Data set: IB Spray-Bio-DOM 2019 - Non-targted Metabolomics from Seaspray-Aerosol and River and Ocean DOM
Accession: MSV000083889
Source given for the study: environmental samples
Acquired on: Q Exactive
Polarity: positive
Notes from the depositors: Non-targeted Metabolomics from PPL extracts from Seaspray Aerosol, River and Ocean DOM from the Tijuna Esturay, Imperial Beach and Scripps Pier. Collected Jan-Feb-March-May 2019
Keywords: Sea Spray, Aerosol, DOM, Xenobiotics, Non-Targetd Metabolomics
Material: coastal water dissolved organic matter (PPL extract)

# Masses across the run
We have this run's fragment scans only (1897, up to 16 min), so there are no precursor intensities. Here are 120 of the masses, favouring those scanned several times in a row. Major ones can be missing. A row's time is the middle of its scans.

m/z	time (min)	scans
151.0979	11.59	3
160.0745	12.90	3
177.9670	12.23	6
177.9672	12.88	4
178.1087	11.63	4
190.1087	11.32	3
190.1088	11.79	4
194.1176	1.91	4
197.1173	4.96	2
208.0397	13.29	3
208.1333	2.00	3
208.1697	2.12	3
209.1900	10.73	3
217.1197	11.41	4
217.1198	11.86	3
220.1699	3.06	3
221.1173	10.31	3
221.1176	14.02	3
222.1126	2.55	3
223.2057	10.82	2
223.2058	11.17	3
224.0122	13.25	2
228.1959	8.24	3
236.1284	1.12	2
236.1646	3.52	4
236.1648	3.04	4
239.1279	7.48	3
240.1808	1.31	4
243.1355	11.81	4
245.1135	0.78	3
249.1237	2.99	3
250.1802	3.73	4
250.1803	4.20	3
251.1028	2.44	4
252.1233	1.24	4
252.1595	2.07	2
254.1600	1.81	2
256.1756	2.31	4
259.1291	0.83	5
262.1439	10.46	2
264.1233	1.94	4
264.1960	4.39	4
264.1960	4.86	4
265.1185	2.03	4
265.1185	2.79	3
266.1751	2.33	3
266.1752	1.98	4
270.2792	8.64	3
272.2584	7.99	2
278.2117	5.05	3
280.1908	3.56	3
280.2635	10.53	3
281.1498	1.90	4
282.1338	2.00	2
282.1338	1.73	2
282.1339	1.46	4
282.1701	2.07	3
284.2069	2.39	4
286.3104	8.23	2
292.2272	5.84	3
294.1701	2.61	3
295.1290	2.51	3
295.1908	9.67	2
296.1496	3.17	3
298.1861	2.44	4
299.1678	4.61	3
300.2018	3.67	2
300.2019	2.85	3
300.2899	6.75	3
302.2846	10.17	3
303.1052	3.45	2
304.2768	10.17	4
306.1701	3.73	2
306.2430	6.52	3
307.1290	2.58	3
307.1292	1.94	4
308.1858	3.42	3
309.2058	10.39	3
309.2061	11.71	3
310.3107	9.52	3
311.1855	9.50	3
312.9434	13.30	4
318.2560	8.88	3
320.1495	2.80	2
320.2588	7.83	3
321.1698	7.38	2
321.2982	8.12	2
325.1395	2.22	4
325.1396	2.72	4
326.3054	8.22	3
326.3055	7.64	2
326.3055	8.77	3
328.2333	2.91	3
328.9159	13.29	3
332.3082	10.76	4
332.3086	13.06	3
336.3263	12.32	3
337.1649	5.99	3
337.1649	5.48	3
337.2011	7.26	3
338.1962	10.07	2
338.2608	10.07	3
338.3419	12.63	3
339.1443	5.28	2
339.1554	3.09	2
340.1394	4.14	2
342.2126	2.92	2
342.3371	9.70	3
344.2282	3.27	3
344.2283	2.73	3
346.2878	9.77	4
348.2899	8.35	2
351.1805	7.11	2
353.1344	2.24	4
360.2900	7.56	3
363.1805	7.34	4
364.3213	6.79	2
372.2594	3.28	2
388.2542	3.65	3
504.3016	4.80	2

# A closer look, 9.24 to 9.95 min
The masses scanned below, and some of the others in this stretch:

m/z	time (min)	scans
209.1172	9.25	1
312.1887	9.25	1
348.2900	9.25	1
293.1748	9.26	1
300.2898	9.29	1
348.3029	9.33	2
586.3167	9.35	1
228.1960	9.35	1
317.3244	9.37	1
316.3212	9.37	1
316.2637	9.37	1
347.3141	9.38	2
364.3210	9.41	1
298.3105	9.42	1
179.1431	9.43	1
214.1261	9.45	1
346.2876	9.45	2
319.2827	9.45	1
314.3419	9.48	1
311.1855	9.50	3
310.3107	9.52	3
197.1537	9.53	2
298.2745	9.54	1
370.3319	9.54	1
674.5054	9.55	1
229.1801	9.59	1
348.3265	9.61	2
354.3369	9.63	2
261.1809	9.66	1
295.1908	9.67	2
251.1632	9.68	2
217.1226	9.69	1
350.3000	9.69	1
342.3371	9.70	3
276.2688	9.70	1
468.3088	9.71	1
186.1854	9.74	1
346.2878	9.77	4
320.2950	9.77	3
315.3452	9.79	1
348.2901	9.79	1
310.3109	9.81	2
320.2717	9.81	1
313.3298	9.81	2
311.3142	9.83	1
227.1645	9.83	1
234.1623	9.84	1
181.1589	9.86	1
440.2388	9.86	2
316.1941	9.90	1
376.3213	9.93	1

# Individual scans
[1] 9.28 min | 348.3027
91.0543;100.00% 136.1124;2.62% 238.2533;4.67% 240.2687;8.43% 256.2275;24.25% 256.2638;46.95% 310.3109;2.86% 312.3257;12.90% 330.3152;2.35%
Losses from the precursor: HCl to 312.3257. Small ions: 91.0543 C7H7+. Often a marker: 91.0543 (benzyl or tropylium); isomers are possible.

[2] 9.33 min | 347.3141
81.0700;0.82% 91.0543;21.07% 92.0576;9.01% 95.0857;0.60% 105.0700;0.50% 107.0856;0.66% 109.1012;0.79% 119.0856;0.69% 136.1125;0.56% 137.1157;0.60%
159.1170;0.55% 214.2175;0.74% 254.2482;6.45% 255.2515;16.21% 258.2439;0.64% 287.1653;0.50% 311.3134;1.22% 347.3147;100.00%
Ion formula C23H40NO+; adduct and structure open. What was isolated is the M+1 isotope of that ion. Estimated probability 0.98.

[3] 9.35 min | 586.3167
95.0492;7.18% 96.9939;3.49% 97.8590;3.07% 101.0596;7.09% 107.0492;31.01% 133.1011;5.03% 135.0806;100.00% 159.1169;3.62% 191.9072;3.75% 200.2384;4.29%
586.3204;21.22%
Best ion formula, uncertain: C36H44NO6+. This scan alone may not settle the call. Estimated probability 0.72.
Peak formulas, by exact mass: 586.3204 precursor; 200.2384 C13H30N+; 135.0806 C9H11O+; 133.1011 C10H13+; 107.0492 C7H7O+; 101.0596 C5H9O2+; 95.0492 C6H7O+

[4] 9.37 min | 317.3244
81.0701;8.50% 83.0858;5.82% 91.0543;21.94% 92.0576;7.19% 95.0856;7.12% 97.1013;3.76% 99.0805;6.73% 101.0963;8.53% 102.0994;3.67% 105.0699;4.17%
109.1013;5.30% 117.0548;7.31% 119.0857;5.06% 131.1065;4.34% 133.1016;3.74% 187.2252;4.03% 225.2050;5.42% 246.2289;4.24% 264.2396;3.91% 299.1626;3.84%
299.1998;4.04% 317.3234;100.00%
Best ion formula, uncertain: C19H42NO2+. What was isolated is the M+1 isotope of that ion.

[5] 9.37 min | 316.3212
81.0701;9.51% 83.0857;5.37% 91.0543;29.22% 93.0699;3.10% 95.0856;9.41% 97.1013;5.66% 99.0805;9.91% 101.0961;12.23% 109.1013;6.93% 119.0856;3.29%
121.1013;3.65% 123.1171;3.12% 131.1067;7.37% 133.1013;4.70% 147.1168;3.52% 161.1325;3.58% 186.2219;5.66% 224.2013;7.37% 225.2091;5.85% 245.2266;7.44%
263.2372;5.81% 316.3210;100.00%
Best ion formula, uncertain: C19H42NO2+. Estimated probability 0.72.
Peak formulas, by exact mass: 316.3210 precursor; 186.2219 C12H28N+; 131.1067 C7H15O2+; 123.1171 C9H15+; 121.1013 C9H13+; 109.1013 C8H13+; 101.0961 C6H13O+; 99.0805 C6H11O+; 97.1013 C7H13+; 95.0856 C7H11+; 93.0699 C7H9+; 83.0857 C6H11+; 81.0701 C6H9+

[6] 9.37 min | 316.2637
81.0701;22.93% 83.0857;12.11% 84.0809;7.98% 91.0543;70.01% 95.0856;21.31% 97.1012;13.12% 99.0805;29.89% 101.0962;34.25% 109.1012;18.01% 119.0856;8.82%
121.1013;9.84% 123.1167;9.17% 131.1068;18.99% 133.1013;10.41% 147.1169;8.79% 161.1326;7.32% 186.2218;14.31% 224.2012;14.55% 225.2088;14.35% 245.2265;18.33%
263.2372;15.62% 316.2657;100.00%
Ion formula C21H34NO+; adduct and structure open. Estimated probability 0.97.
Peak formulas, by exact mass: 316.2657 precursor; 263.2372 C18H31O+; 245.2265 C18H29+; 224.2012 C14H26NO+; 186.2218 C12H28N+; 161.1326 C12H17+; 147.1169 C11H15+; 133.1013 C10H13+; 123.1167 C9H15+; 121.1013 C9H13+; 119.0856 C9H11+; 109.1012 C8H13+; 101.0962 C6H13O+; 99.0805 C6H11O+; 97.1012 C7H13+; 95.0856 C7H11+; 91.0543 C7H7+; 84.0809 C5H10N+; 83.0857 C6H11+; 81.0701 C6H9+

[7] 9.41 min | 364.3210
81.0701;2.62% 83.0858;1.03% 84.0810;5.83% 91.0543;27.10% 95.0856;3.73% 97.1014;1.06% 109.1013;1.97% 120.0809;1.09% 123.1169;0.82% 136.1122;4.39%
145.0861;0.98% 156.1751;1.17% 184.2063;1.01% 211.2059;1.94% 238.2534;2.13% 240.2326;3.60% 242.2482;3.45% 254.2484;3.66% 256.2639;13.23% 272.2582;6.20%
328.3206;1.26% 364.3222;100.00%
Ion C23H42NO2+, likely [M]+ of C23H42NO2; structure open. Estimated probability 0.81. Class: Benzene and substituted derivatives.
Peak formulas, by exact mass: 364.3222 precursor; 272.2582 C16H34NO2+; 256.2639 C16H34NO+; 254.2484 C16H32NO+; 242.2482 C15H32NO+; 240.2326 C15H30NO+; 238.2534 C16H32N+; 211.2059 C14H27O+; 156.1751 C10H22N+; 136.1122 C9H14N+; 120.0809 C8H10N+; 109.1013 C8H13+; 95.0856 C7H11+; 91.0543 C7H7+; 84.0810 C5H10N+; 81.0701 C6H9+

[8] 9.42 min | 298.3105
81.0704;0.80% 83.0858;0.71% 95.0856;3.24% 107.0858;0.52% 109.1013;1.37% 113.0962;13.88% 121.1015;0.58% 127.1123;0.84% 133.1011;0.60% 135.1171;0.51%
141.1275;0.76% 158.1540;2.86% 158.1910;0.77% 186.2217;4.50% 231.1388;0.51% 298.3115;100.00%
Ion C19H40NO+, likely [M]+ of C19H40NO; structure open. Estimated probability 0.89.
Peak formulas, by exact mass: 298.3115 precursor; 186.2217 C12H28N+; 158.1910 C10H24N+; 158.1540 C9H20NO+; 141.1275 C9H17O+; 127.1123 C8H15O+; 121.1015 C9H13+; 113.0962 C7H13O+; 109.1013 C8H13+; 95.0856 C7H11+; 83.0858 C6H11+; 81.0704 C6H9+
Candidates for C19H40NO [M]+, with the chance of each: CCCCCCCCCC[N+](C)(C)CCCCCC(C)=O (in silico) (24%); something else (76%)

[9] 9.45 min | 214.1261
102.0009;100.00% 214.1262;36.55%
[M+H]+ of C11H19NOS, probably Octhilinone, CCCCCCCCn1sccc1=O. This scan alone may not settle the call. Estimated probability 0.86.
Peak formulas, by exact mass: 214.1262 precursor; 102.0009 C3H4NOS+
Candidates for C11H19NOS [M+H]+, with the chance of each: Octhilinone, CCCCCCCCn1sccc1=O (86%); something else (14%)

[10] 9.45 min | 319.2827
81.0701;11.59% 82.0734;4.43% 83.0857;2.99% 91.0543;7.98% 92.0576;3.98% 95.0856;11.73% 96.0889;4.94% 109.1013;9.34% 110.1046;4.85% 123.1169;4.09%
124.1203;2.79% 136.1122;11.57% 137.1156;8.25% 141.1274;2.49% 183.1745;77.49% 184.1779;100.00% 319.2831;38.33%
Ion C21H36NO+, likely [M]+ of C21H36NO; structure open. What was isolated is the M+1 isotope of that ion. Estimated probability 0.74.

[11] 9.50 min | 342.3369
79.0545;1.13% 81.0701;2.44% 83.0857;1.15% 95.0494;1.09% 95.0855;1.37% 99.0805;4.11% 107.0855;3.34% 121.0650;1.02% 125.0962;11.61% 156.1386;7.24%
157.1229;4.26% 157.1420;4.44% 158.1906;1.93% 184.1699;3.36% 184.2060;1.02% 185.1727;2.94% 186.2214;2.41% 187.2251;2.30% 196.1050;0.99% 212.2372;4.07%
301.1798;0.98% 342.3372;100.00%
Best ion formula, uncertain: C21H44NO2+. Estimated probability 0.54.
Peak formulas, by exact mass: 342.3372 precursor; 212.2372 C14H30N+; 186.2214 C12H28N+; 184.2060 C12H26N+; 184.1699 C11H22NO+; 158.1906 C10H24N+; 157.1229 C9H17O2+; 156.1386 C9H18NO+; 125.0962 C8H13O+; 107.0855 C8H11+; 99.0805 C6H11O+; 95.0855 C7H11+; 95.0494 C6H7O+; 83.0857 C6H11+; 81.0701 C6H9+; 79.0545 C6H7+

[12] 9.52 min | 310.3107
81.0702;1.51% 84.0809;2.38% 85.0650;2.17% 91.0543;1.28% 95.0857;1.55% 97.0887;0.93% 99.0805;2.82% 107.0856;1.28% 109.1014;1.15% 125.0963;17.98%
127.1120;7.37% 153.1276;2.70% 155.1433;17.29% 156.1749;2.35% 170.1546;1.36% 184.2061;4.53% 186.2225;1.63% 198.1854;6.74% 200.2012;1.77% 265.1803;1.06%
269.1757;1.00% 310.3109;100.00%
Ion C20H40NO+, likely [M]+ of C20H40NO; structure open. Estimated probability 0.85.
Peak formulas, by exact mass: 310.3109 precursor; 200.2012 C12H26NO+; 198.1854 C12H24NO+; 186.2225 C12H28N+; 184.2061 C12H26N+; 170.1546 C10H20NO+; 156.1749 C10H22N+; 155.1433 C10H19O+; 153.1276 C10H17O+; 127.1120 C8H15O+; 125.0963 C8H13O+; 109.1014 C8H13+; 107.0856 C8H11+; 99.0805 C6H11O+; 95.0857 C7H11+; 91.0543 C7H7+; 85.0650 C5H9O+; 84.0809 C5H10N+; 81.0702 C6H9+

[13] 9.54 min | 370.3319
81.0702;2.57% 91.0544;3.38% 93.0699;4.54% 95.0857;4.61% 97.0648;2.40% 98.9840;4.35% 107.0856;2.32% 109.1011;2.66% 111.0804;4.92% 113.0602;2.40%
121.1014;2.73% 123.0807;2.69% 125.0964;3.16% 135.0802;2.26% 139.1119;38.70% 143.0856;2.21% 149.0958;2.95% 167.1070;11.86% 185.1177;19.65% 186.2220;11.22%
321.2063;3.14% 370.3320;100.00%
Ion formula C22H44NO3+; adduct and structure open. Estimated probability 0.97.
Peak formulas, by exact mass: 370.3320 precursor; 186.2220 C12H28N+; 185.1177 C10H17O3+; 167.1070 C10H15O2+; 149.0958 C10H13O+; 143.0856 C11H11+; 139.1119 C9H15O+; 135.0802 C9H11O+; 125.0964 C8H13O+; 123.0807 C8H11O+; 121.1014 C9H13+; 113.0602 C6H9O2+; 111.0804 C7H11O+; 109.1011 C8H13+; 107.0856 C8H11+; 97.0648 C6H9O+; 95.0857 C7H11+; 93.0699 C7H9+; 91.0544 C7H7+; 81.0702 C6H9+

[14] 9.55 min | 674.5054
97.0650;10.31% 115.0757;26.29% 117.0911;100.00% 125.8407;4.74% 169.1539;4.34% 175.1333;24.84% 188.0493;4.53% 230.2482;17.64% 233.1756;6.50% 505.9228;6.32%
[M+NH4]+ of C33H68O12; best candidate, uncertain: PPG (11), CC(O)COC(C)COC(C)COC(C)COC(C)COC(C)COC(C)COC(C)COC(C)COC(C)COC(C)CO. Estimated probability 0.69. Class: Organooxygen compounds.
Peak formulas, by exact mass: 233.1756 C12H25O4+; 230.2482 C14H32NO+; 175.1333 C9H19O3+; 117.0911 C6H13O2+; 115.0757 C6H11O2+; 97.0650 C6H9O+
Candidates for C33H68O12 [M+NH4]+, with the chance of each: PPG (11), CC(O)COC(C)COC(C)COC(C)COC(C)COC(C)COC(C)COC(C)COC(C)COC(C)COC(C)CO (69%); something else (31%)

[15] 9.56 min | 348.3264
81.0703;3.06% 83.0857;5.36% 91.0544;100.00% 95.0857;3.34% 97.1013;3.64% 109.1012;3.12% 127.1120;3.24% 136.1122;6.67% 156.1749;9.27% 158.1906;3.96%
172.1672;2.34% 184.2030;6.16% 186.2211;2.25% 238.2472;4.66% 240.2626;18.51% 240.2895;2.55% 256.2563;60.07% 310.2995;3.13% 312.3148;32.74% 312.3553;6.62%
Ion formula C23H42NO+; adduct and structure open.

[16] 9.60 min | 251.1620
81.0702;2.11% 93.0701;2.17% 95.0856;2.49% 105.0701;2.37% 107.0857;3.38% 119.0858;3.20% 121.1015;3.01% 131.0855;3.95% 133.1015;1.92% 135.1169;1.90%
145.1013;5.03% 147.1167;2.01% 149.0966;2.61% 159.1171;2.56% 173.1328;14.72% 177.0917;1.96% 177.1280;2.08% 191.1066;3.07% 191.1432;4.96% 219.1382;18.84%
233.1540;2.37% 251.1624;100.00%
Ion C13H24NaO3+, likely [M+Na]+ of C13H24O3; structure open. This ion alone may not settle the call. Estimated probability 0.93.
Peak formulas, by exact mass: 251.1624 precursor; 191.1432 C13H19O+; 177.1280 C12H17O+; 173.1328 C13H17+; 159.1171 C12H15+; 149.0966 C10H13O+; 147.1167 C11H15+; 145.1013 C11H13+; 135.1169 C10H15+; 133.1015 C10H13+; 131.0855 C10H11+; 121.1015 C9H13+; 119.0858 C9H11+; 107.0857 C8H11+; 105.0701 C8H9+; 95.0856 C7H11+; 93.0701 C7H9+; 81.0702 C6H9+

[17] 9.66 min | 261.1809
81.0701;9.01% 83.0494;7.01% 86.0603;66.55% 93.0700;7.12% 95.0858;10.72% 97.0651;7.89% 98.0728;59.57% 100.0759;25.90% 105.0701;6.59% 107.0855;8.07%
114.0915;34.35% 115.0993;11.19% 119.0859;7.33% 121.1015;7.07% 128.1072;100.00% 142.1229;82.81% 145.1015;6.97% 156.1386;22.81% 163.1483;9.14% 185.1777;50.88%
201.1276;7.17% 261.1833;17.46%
Ion C12H25N2O4+, likely [M+H]+ of C12H24N2O4; structure open. Estimated probability 0.91.
Peak formulas, by exact mass: 261.1833 precursor; 156.1386 C9H18NO+; 145.1015 C11H13+; 142.1229 C8H16NO+; 128.1072 C7H14NO+; 121.1015 C9H13+; 119.0859 C9H11+; 114.0915 C6H12NO+; 107.0855 C8H11+; 105.0701 C8H9+; 100.0759 C5H10NO+; 97.0651 C6H9O+; 95.0858 C7H11+; 93.0700 C7H9+; 86.0603 C4H8NO+; 83.0494 C5H7O+; 81.0701 C6H9+

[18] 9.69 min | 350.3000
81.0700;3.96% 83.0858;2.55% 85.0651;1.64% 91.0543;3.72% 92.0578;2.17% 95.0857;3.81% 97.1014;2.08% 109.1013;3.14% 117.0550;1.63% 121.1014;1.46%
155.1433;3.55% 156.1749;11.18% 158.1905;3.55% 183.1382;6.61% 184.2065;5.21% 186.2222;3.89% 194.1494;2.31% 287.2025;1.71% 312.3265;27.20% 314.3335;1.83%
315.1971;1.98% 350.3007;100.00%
Small ions: 158.1905 C10H24N+, 156.1749 C10H22N+, 121.1014 C9H13+, 117.0550 C5H9O3+, 109.1013 C8H13+, 97.1014 C7H13+, 95.0857 C7H11+, 91.0543 C7H7+, 85.0651 C5H9O+, 83.0858 C6H11+, 81.0700 C6H9+.

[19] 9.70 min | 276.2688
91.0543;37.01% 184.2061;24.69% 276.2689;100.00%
Ion formula C19H34N+; adduct and structure open. Estimated probability 1.00. Class: Benzene and substituted derivatives.
Peak formulas, by exact mass: 276.2689 precursor; 184.2061 C12H26N+; 91.0543 C7H7+

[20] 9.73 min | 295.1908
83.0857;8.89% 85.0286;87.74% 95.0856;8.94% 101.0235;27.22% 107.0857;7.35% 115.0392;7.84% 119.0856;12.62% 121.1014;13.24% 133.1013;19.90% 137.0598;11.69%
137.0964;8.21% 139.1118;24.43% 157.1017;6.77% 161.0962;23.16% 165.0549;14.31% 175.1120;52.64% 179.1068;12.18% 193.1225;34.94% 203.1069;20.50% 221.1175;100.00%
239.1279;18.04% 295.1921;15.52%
Ion C17H27O4+, likely [M+H]+ of C17H26O4; structure open. Estimated probability 0.85.
Peak formulas, by exact mass: 295.1921 precursor; 239.1279 C13H19O4+; 221.1175 C13H17O3+; 193.1225 C12H17O2+; 179.1068 C11H15O2+; 175.1120 C12H15O+; 165.0549 C9H9O3+; 161.0962 C11H13O+; 157.1017 C12H13+; 139.1118 C9H15O+; 137.0964 C9H13O+; 137.0598 C8H9O2+; 133.1013 C10H13+; 121.1014 C9H13+; 119.0856 C9H11+; 115.0392 C5H7O3+; 107.0857 C8H11+; 101.0235 C4H5O3+; 95.0856 C7H11+; 85.0286 C4H5O2+; 83.0857 C6H11+

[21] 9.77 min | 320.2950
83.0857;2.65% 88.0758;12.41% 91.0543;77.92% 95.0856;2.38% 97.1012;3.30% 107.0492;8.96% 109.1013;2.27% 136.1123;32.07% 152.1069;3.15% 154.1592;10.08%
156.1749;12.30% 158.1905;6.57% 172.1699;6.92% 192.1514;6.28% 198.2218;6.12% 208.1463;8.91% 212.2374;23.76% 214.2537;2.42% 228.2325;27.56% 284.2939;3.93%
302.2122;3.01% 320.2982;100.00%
Ranked ion formulas (unconfirmed): C21H38NO+ 0.89. The first would be C21H37NO as [M+H]+. Assuming C21H38NO+: fragment formulas: 228.2325 C14H30NO+, 212.2374 C14H30N+, 198.2218 C13H28N+, 172.1699 C10H22NO+, 158.1905 C10H24N+, 156.1749 C10H22N+, 154.1592 C10H20N+, 152.1069 C9H14NO+, 136.1123 C9H14N+, 107.0492 C7H7O+, 97.1012 C7H13+, 91.0543 C7H7+, 88.0758 C4H10NO+.

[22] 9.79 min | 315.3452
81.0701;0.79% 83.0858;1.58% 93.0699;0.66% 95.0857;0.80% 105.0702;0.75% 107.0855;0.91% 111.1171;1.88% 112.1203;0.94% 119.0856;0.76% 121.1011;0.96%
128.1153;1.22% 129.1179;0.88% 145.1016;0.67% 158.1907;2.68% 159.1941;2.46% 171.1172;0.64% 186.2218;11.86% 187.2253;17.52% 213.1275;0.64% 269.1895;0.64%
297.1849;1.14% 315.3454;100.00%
Best ion formula, uncertain: C20H44NO+. What was isolated is the M+1 isotope of that ion.

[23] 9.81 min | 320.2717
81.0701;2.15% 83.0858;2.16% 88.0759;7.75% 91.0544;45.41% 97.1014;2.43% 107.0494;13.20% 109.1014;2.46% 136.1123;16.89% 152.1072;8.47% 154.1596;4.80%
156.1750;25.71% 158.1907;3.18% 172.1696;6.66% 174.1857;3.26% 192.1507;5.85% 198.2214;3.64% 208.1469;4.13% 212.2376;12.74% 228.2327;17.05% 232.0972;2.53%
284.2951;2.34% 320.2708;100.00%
Ranked ion formulas (unconfirmed): C17H39NO2P+ 0.22. Small ions: 174.1857 C10H24NO+, 172.1696 C10H22NO+, 158.1907 C10H24N+, 156.1750 C10H22N+, 154.1596 C10H20N+, 152.1072 C9H14NO+, 136.1123 C9H14N+, 109.1014 C8H13+, 107.0494 C7H7O+, 97.1014 C7H13+, 91.0544 C7H7+, 88.0759 C4H10NO+. Often a marker: 91.0544 (benzyl or tropylium); isomers are possible.

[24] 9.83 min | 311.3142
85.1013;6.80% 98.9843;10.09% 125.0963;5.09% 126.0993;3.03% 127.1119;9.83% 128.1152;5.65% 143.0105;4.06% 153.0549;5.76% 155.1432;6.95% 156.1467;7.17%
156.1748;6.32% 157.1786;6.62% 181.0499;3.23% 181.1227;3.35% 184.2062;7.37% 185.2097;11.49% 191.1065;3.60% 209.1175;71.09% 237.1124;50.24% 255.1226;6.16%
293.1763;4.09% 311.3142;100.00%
Small ions: 85.1013 C6H13+.

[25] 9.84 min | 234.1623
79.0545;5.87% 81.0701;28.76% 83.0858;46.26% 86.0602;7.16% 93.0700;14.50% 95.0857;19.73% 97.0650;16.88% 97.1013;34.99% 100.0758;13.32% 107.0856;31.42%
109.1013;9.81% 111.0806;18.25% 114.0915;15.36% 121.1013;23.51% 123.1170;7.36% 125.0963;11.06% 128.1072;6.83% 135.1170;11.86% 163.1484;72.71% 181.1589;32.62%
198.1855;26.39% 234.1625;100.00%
Best ion formula, uncertain: C12H25ClNO+. Estimated probability 0.79.
Peak formulas, by exact mass: 234.1625 precursor; 198.1855 C12H24NO+; 128.1072 C7H14NO+; 125.0963 C8H13O+; 123.1170 C9H15+; 121.1013 C9H13+; 114.0915 C6H12NO+; 111.0806 C7H11O+; 109.1013 C8H13+; 107.0856 C8H11+; 100.0758 C5H10NO+; 97.1013 C7H13+; 97.0650 C6H9O+; 95.0857 C7H11+; 93.0700 C7H9+; 86.0602 C4H8NO+; 83.0858 C6H11+; 81.0701 C6H9+; 79.0545 C6H7+

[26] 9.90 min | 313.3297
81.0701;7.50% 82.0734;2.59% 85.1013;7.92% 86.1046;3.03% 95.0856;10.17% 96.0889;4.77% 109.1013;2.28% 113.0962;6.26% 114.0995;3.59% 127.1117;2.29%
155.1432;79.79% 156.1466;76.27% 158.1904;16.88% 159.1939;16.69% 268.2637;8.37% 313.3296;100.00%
Best ion formula, uncertain: C20H42NO+. What was isolated is the M+1 isotope of that ion. Estimated probability 0.89.

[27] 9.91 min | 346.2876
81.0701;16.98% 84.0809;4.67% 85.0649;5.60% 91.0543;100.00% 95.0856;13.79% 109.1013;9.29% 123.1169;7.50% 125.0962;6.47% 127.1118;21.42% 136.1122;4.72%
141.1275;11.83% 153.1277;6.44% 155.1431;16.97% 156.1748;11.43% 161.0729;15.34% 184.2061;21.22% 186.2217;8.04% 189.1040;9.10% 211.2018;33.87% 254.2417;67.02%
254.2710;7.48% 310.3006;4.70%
Small ions: 156.1748 C10H22N+, 155.1431 C10H19O+, 153.1277 C10H17O+, 141.1275 C9H17O+, 127.1118 C8H15O+, 125.0962 C8H13O+, 123.1169 C9H15+, 109.1013 C8H13+, 95.0856 C7H11+, 91.0543 C7H7+, 85.0649 C5H9O+, 81.0701 C6H9+. Often a marker: 91.0543 (benzyl or tropylium); isomers are possible.

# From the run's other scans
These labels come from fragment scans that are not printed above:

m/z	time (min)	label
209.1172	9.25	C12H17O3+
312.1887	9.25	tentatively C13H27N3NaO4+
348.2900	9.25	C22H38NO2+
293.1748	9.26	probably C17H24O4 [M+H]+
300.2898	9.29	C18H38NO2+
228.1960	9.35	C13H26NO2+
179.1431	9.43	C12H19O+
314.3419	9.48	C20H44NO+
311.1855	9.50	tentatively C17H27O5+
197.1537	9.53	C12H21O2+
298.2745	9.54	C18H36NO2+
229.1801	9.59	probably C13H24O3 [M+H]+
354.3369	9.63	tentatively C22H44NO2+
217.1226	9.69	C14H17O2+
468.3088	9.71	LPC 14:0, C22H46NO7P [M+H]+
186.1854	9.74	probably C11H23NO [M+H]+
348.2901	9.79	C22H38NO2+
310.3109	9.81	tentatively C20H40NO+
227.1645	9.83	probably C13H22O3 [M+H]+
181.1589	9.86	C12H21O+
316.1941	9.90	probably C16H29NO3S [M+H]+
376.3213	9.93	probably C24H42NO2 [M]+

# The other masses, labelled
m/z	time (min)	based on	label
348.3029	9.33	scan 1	unlabelled
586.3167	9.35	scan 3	tentatively C36H44NO6+
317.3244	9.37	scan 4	perhaps an isotope peak of C19H42NO2+
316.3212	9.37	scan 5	tentatively C19H42NO2+
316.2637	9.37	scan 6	C21H34NO+
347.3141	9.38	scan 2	perhaps an isotope peak of C23H40NO+
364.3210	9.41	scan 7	probably C23H42NO2 [M]+
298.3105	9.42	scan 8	probably C19H40NO [M]+
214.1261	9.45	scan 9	likely Octhilinone, C11H19NOS [M+H]+, usually a lab contaminant
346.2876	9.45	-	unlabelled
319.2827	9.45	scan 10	perhaps an isotope peak of C21H36NO+
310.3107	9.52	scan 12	probably C20H40NO [M]+
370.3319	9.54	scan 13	C22H44NO3+
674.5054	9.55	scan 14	tentatively PPG (11), C33H68O12 [M+NH4]+, usually a lab contaminant
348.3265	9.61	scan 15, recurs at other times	probably C23H42NO+ (perhaps background, or a peak's tail)
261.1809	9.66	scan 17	probably C12H24N2O4 [M+H]+
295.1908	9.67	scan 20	probably C17H26O4 [M+H]+
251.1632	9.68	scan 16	probably C13H24O3 [M+Na]+
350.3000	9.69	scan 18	unlabelled
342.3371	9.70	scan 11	tentatively C21H44NO2+
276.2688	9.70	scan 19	C19H34N+
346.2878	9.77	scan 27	unlabelled
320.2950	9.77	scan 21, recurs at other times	unlabelled (perhaps background, or a peak's tail)
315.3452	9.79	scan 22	perhaps an isotope peak of C20H44NO+
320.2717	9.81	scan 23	unlabelled
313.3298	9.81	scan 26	perhaps an isotope peak of C20H42NO+
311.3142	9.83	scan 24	unlabelled
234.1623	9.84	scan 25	tentatively C12H25ClNO+
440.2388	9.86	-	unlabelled